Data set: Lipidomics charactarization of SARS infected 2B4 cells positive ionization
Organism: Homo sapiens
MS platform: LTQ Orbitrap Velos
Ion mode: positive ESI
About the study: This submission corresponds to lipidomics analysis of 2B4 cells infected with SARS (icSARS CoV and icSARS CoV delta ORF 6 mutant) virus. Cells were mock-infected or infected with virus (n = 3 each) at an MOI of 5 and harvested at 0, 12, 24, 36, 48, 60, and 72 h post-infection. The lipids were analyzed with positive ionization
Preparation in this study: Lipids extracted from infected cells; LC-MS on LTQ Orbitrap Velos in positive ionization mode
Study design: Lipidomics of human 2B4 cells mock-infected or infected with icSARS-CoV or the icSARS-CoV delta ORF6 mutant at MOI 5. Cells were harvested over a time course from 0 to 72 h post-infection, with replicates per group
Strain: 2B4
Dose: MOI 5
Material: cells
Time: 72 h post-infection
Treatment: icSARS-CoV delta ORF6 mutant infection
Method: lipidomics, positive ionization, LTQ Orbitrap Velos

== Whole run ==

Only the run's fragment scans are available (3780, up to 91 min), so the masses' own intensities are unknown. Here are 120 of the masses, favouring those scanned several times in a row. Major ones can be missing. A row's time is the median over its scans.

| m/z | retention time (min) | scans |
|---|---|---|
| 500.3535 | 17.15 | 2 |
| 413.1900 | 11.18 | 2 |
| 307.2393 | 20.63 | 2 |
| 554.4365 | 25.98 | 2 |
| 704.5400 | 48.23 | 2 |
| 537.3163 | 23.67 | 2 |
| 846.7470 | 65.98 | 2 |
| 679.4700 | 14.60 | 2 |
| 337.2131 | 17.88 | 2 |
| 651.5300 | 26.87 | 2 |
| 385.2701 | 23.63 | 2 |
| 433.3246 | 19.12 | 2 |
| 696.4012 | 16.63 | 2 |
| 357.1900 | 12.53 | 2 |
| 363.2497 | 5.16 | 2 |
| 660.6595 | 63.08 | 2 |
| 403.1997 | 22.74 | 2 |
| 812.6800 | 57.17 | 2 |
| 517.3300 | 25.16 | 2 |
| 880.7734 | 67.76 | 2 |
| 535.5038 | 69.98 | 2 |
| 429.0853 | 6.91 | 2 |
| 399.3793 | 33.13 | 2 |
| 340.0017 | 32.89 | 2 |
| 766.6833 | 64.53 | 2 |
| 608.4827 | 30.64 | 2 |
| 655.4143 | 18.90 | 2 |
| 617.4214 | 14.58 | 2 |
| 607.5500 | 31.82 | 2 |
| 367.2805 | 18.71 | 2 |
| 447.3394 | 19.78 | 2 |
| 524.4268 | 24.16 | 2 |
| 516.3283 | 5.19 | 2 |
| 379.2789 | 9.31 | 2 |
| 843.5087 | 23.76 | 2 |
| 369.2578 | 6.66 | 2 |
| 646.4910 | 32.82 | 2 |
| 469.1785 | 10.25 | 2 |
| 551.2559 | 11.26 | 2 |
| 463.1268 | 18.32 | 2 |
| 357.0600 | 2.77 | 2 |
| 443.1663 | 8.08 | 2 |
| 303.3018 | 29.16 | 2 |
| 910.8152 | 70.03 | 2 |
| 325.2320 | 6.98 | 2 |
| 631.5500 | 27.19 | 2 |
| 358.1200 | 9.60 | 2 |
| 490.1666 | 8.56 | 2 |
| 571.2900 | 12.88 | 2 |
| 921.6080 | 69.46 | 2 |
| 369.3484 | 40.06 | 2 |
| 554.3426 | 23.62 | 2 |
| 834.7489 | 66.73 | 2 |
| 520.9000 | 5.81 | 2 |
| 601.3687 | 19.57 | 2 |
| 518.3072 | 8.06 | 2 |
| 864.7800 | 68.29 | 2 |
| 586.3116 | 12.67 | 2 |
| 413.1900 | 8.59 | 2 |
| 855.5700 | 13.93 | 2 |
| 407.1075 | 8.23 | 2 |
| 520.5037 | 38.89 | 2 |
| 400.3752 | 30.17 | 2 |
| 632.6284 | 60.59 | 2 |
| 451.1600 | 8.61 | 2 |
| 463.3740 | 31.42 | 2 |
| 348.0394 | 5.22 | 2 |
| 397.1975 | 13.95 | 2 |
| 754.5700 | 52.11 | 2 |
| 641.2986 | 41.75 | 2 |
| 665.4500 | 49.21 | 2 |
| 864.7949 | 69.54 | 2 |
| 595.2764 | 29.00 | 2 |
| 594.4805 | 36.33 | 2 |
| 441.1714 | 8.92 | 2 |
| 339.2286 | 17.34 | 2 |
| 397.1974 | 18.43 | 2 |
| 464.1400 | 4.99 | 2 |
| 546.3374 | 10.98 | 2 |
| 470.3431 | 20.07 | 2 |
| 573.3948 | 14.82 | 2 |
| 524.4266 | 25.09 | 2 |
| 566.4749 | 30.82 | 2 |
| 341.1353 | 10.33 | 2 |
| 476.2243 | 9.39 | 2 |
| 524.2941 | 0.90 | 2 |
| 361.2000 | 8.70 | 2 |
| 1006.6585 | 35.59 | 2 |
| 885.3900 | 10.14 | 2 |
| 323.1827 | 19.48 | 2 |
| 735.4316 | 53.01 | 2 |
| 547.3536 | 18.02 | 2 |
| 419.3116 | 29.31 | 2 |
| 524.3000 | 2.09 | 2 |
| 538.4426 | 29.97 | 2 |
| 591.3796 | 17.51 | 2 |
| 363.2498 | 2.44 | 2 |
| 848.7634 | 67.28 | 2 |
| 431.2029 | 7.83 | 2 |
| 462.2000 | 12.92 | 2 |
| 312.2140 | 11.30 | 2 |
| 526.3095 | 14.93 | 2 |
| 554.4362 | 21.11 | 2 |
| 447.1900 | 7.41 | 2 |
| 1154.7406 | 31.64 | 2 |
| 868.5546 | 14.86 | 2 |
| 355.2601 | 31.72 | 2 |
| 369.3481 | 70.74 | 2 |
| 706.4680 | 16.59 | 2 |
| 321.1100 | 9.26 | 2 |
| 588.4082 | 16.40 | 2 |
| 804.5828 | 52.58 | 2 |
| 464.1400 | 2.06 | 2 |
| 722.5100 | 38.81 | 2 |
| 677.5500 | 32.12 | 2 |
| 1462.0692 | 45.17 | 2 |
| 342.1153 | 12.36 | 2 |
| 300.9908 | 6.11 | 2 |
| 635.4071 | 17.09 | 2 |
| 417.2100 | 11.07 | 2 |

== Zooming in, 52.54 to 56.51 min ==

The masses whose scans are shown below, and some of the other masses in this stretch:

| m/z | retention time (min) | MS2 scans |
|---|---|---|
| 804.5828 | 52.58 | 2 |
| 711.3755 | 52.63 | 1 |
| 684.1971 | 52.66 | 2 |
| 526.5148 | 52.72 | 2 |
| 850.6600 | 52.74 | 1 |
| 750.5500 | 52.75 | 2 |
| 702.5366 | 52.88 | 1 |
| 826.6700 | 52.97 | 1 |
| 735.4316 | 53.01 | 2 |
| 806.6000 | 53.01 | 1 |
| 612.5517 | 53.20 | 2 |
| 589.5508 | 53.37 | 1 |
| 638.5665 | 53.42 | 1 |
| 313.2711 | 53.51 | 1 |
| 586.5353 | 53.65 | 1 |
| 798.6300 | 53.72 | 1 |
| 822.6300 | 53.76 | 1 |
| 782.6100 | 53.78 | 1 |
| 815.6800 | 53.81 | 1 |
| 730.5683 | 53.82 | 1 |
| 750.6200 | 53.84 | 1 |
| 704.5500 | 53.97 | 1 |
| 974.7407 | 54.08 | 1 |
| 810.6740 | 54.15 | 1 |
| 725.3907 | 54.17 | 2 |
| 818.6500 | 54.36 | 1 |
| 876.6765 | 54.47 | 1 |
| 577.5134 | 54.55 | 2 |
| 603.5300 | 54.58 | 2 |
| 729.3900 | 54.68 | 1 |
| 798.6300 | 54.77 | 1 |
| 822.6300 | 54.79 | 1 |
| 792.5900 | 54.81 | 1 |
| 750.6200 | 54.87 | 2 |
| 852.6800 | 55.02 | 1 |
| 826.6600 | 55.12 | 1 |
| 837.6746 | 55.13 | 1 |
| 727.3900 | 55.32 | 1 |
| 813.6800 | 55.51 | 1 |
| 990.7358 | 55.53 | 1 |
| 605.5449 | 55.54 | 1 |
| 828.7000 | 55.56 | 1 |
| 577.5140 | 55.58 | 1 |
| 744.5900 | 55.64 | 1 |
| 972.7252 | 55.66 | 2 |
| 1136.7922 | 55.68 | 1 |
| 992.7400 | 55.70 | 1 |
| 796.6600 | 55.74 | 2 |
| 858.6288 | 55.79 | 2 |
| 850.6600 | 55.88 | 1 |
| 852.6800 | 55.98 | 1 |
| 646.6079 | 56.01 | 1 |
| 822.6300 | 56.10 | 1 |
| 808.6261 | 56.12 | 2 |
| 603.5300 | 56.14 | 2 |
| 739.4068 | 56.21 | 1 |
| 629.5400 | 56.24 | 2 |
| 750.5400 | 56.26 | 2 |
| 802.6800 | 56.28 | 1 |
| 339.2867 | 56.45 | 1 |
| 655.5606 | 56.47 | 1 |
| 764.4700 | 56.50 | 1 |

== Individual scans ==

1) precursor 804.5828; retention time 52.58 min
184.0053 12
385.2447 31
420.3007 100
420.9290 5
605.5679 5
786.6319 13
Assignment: Composition C47H83NO7P+; not identified further. Confidence 0.96. Likely class: Glycerophospholipids. A better scan would help confirm this.

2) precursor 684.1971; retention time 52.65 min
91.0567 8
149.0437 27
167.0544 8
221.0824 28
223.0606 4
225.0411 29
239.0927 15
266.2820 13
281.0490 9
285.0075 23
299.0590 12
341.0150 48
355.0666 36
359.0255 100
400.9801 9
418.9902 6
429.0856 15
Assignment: Reads as siloxane background ion. Confidence 0.95.

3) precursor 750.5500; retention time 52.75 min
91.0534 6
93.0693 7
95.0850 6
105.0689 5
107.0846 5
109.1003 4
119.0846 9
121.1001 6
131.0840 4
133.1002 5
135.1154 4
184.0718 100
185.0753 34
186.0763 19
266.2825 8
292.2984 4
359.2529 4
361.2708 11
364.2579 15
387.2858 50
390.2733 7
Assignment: Fragments with one fitting formula: 133.1002 C10H13+, 121.1001 C9H13+, 119.0846 C9H11+, 107.0846 C8H11+, 105.0689 C8H9+, 95.0850 C7H11+, 93.0693 C7H9+, 91.0534 C7H7+.

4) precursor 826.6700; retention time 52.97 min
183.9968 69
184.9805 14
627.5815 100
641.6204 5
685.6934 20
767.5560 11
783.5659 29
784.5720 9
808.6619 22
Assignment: Best ion formula, uncertain: C48H92NO9+.

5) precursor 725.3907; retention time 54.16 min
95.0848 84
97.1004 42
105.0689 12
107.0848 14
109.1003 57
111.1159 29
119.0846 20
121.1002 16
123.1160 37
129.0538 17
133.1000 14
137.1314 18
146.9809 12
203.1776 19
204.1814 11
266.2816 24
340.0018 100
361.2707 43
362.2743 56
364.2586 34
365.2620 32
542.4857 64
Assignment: Fragments with one fitting formula: 137.1314 C10H17+, 133.1000 C10H13+, 129.0538 C6H9O3+, 123.1160 C9H15+, 121.1002 C9H13+, 119.0846 C9H11+, 111.1159 C8H15+, 109.1003 C8H13+, 107.0848 C8H11+, 105.0689 C8H9+, 97.1004 C7H13+, 95.0848 C7H11+.

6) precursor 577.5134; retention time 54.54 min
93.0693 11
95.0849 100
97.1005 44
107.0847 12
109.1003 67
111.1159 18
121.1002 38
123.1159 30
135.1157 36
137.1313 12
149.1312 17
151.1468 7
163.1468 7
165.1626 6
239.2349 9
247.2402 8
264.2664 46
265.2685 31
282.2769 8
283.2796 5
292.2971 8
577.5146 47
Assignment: Likely formula C37H70O5 ([M+H-H2O]+, ion C37H69O4+). Confidence 0.92. Likely class: Glycerolipids.
Peaks: m/z 577.5146 precursor; m/z 247.2402 C18H31+; m/z 239.2349 C16H31O+; m/z 165.1626 C12H21+; m/z 163.1468 C12H19+; m/z 151.1468 C11H19+; m/z 149.1312 C11H17+; m/z 137.1313 C10H17+; m/z 135.1157 C10H15+; m/z 123.1159 C9H15+; m/z 121.1002 C9H13+; m/z 111.1159 C8H15+; m/z 109.1003 C8H13+; m/z 107.0847 C8H11+; m/z 97.1005 C7H13+; m/z 95.0849 C7H11+; m/z 93.0693 C7H9+

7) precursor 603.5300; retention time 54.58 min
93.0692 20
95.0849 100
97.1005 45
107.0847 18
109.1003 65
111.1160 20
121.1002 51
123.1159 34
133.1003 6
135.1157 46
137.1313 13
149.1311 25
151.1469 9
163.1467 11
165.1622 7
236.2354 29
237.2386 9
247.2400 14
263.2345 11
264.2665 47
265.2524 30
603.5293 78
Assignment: Likely formula C39H72O5 ([M+H-H2O]+, ion C39H71O4+). Confidence 0.87. Likely class: Glycerolipids.
Peaks: m/z 603.5293 precursor; m/z 263.2345 C18H31O+; m/z 247.2400 C18H31+; m/z 165.1622 C12H21+; m/z 163.1467 C12H19+; m/z 151.1469 C11H19+; m/z 149.1311 C11H17+; m/z 137.1313 C10H17+; m/z 135.1157 C10H15+; m/z 133.1003 C10H13+; m/z 123.1159 C9H15+; m/z 121.1002 C9H13+; m/z 111.1160 C8H15+; m/z 109.1003 C8H13+; m/z 107.0847 C8H11+; m/z 97.1005 C7H13+; m/z 95.0849 C7H11+; m/z 93.0692 C7H9+

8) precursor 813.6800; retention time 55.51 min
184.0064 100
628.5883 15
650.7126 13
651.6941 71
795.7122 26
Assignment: A weak lead: SM 42:2;O2, C47H93N2O6P, [M+H]+. A better scan would help confirm this. Confidence 0.56.
Peaks: m/z 651.6941 C44H91O2+; m/z 650.7126 C44H92NO+

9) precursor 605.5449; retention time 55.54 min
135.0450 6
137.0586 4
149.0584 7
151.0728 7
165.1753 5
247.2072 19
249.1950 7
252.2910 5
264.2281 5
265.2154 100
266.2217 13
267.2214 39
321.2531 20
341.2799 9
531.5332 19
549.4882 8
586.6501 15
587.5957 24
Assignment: Best ion formula, uncertain: C39H73O4+.

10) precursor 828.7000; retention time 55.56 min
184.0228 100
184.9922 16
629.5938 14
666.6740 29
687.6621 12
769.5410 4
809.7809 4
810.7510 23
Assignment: Best ion formula, uncertain: C52H94NO6+. Confidence 0.54.
Peaks: m/z 184.0228 C7H6NO5+

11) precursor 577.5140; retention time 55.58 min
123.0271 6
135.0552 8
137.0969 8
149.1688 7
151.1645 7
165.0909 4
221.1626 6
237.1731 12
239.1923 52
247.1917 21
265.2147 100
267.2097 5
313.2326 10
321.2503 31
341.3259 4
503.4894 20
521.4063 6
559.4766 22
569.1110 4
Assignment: Best ion formula, uncertain: C37H69O4+.

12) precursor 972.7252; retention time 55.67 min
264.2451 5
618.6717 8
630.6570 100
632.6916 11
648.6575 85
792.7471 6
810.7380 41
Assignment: Composition C54H102NO13+; not identified further. A better scan would help confirm this.

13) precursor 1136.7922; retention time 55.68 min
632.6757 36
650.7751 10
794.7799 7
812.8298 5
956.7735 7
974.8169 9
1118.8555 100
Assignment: Best ion formula, uncertain: C60H114NO18+. A better scan would help confirm this. Some main peaks are unassigned, so the spectrum may be mixed.

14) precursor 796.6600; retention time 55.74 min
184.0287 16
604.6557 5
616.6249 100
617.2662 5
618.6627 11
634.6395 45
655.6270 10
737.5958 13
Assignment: Best ion formula, uncertain: C47H90NO8+. A better scan would help confirm this.

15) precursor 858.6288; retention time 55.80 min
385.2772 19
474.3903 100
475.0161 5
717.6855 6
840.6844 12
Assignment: Composition C51H89NO7P+; not identified further. Confidence 0.96. Likely class: Glycerophospholipids. A better scan would help confirm this.
Peaks: m/z 474.3903 C30H52NO3+

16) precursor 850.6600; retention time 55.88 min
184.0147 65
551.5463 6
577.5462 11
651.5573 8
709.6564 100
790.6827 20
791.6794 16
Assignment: Best ion formula, uncertain: C50H93NO7P+.
Peaks: m/z 709.6564 C45H90O3P+; m/z 184.0147 C7H7NO3P+

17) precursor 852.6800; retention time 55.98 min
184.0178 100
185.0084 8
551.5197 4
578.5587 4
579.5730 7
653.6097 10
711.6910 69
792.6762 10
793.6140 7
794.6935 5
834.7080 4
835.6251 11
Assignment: Best ion formula, uncertain: C50H95NO7P+. A better scan would help confirm this.

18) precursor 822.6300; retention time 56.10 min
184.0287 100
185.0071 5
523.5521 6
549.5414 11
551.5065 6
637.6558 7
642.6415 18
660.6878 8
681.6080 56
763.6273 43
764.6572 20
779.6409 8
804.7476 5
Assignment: Best ion formula, uncertain: C48H89NO7P+.

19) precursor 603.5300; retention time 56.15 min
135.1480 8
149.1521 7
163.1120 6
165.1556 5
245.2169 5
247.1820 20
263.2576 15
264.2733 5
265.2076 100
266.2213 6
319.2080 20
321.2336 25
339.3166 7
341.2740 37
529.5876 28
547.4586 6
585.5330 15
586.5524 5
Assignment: Best ion formula, uncertain: C39H71O4+.

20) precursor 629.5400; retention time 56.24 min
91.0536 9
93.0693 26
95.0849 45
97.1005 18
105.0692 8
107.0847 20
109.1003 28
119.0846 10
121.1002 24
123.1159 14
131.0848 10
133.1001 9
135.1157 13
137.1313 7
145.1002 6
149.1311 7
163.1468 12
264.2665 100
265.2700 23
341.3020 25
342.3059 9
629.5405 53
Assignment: Fragments with one fitting formula: 163.1468 C12H19+, 149.1311 C11H17+, 145.1002 C11H13+, 137.1313 C10H17+, 135.1157 C10H15+, 133.1001 C10H13+, 131.0848 C10H11+, 123.1159 C9H15+, 121.1002 C9H13+, 119.0846 C9H11+, 109.1003 C8H13+, 107.0847 C8H11+, 105.0692 C8H9+, 97.1005 C7H13+, 95.0849 C7H11+, 93.0693 C7H9+, 91.0536 C7H7+. Candidate ion formulas, none certain: C36H73N2O6+, score 0.44.

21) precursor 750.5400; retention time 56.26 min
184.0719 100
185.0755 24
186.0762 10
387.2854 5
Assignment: Best ion formula, uncertain: C43H77NO7P+. Confidence 0.82. Likely class: Glycerophospholipids.
Peaks: m/z 387.2854 C25H39O3+; m/z 184.0719 C5H15NO4P+

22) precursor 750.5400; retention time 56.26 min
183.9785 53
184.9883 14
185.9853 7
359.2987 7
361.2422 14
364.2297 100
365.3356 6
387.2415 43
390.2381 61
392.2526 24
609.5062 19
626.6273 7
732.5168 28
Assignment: Best ion formula, uncertain: C43H77NO7P+. Confidence 0.88. Likely class: Glycerophospholipids. A better scan would help confirm this.
Peaks: m/z 392.2526 C19H39NO5P+; m/z 390.2381 C19H37NO5P+

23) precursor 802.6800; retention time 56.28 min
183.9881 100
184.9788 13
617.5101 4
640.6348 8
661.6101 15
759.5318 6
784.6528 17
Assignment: Best ion formula, uncertain: C46H94N2O6P+. The selected precursor is its M+1 isotope peak.

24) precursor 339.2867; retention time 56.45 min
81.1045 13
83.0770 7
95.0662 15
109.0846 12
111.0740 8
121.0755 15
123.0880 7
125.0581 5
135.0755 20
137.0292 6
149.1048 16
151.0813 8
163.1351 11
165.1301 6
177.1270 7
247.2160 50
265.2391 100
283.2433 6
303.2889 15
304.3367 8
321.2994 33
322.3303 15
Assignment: Best ion formula, uncertain: C21H39O3+. A better scan would help confirm this. Some main peaks are unassigned, so the spectrum may be mixed.

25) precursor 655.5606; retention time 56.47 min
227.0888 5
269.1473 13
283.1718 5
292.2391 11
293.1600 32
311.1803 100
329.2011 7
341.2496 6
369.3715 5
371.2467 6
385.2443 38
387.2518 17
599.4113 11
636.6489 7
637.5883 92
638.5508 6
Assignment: Composition C43H75O4+; not identified further. A better scan would help confirm this. Some main peaks are unassigned, so the spectrum may be mixed.

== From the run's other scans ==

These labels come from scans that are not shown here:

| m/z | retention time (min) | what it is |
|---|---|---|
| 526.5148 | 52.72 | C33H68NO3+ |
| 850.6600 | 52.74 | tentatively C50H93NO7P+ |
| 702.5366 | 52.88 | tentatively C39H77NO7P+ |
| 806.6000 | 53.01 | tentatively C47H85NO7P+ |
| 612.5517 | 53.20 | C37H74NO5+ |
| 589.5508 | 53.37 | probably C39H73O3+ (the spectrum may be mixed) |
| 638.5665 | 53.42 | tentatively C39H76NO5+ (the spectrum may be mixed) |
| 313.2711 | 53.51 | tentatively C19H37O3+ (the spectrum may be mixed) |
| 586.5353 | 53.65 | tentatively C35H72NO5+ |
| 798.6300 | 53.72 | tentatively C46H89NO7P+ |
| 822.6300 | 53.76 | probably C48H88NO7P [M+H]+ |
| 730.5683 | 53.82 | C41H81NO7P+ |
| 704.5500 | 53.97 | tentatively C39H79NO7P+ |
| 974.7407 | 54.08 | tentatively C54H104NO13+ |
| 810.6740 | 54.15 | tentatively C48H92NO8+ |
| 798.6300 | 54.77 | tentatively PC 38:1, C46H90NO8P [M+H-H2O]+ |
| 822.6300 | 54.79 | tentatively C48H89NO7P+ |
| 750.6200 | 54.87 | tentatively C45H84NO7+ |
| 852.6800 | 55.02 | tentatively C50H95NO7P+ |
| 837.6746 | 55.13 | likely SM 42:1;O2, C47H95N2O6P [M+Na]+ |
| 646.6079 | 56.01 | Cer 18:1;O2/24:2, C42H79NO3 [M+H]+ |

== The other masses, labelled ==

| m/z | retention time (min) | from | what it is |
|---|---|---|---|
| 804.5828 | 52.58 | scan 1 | probably C47H83NO7P+ |
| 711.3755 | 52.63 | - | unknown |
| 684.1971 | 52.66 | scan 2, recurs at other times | probably a siloxane background ion (perhaps background, or a peak's tail) |
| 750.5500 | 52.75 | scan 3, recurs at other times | unknown (perhaps background, or a peak's tail) |
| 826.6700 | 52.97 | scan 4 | tentatively C48H92NO9+ |
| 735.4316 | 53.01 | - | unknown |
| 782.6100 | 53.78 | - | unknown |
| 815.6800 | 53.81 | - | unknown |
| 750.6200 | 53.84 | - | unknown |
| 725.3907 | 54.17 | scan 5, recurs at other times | unknown (perhaps background, or a peak's tail) |
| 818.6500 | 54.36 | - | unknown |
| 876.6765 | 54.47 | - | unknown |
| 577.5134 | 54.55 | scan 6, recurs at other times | probably C37H70O5 [M+H-H2O]+ (perhaps background, or a peak's tail) |
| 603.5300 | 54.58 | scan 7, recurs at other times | probably C39H72O5 [M+H-H2O]+ (perhaps background, or a peak's tail) |
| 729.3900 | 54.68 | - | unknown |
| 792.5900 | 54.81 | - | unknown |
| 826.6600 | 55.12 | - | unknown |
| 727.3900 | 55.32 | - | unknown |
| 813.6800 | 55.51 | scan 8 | tentatively SM 42:2;O2, C47H93N2O6P [M+H]+ |
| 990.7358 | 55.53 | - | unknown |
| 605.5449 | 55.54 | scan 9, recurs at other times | tentatively C39H73O4+ (perhaps background, or a peak's tail) |
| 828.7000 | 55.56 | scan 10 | tentatively C52H94NO6+ |
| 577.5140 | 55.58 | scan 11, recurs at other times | tentatively C37H69O4+ (perhaps background, or a peak's tail) |
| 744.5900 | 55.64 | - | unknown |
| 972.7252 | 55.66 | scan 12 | probably C54H102NO13+ |
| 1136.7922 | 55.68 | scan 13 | tentatively C60H114NO18+ (the spectrum may be mixed) |
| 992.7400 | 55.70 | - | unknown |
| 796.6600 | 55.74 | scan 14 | tentatively C47H90NO8+ |
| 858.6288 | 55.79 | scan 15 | probably C51H89NO7P+ |
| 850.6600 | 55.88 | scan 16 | tentatively C50H93NO7P+ |
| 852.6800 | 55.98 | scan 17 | tentatively C50H95NO7P+ |
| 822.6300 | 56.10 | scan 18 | tentatively C48H89NO7P+ |
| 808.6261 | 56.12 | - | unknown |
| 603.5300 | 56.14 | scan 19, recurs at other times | tentatively C39H71O4+ (perhaps background, or a peak's tail) |
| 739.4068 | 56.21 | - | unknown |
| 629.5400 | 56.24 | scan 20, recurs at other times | unknown (perhaps background, or a peak's tail) |
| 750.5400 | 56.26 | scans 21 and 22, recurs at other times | tentatively C43H77NO7P+ (perhaps background, or a peak's tail) |
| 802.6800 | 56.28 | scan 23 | perhaps an isotope peak of C46H94N2O6P+ |
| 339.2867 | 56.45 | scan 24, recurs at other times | tentatively C21H39O3+ (the spectrum may be mixed) (perhaps background, or a peak's tail) |
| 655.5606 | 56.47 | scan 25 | probably C43H75O4+ (the spectrum may be mixed) |
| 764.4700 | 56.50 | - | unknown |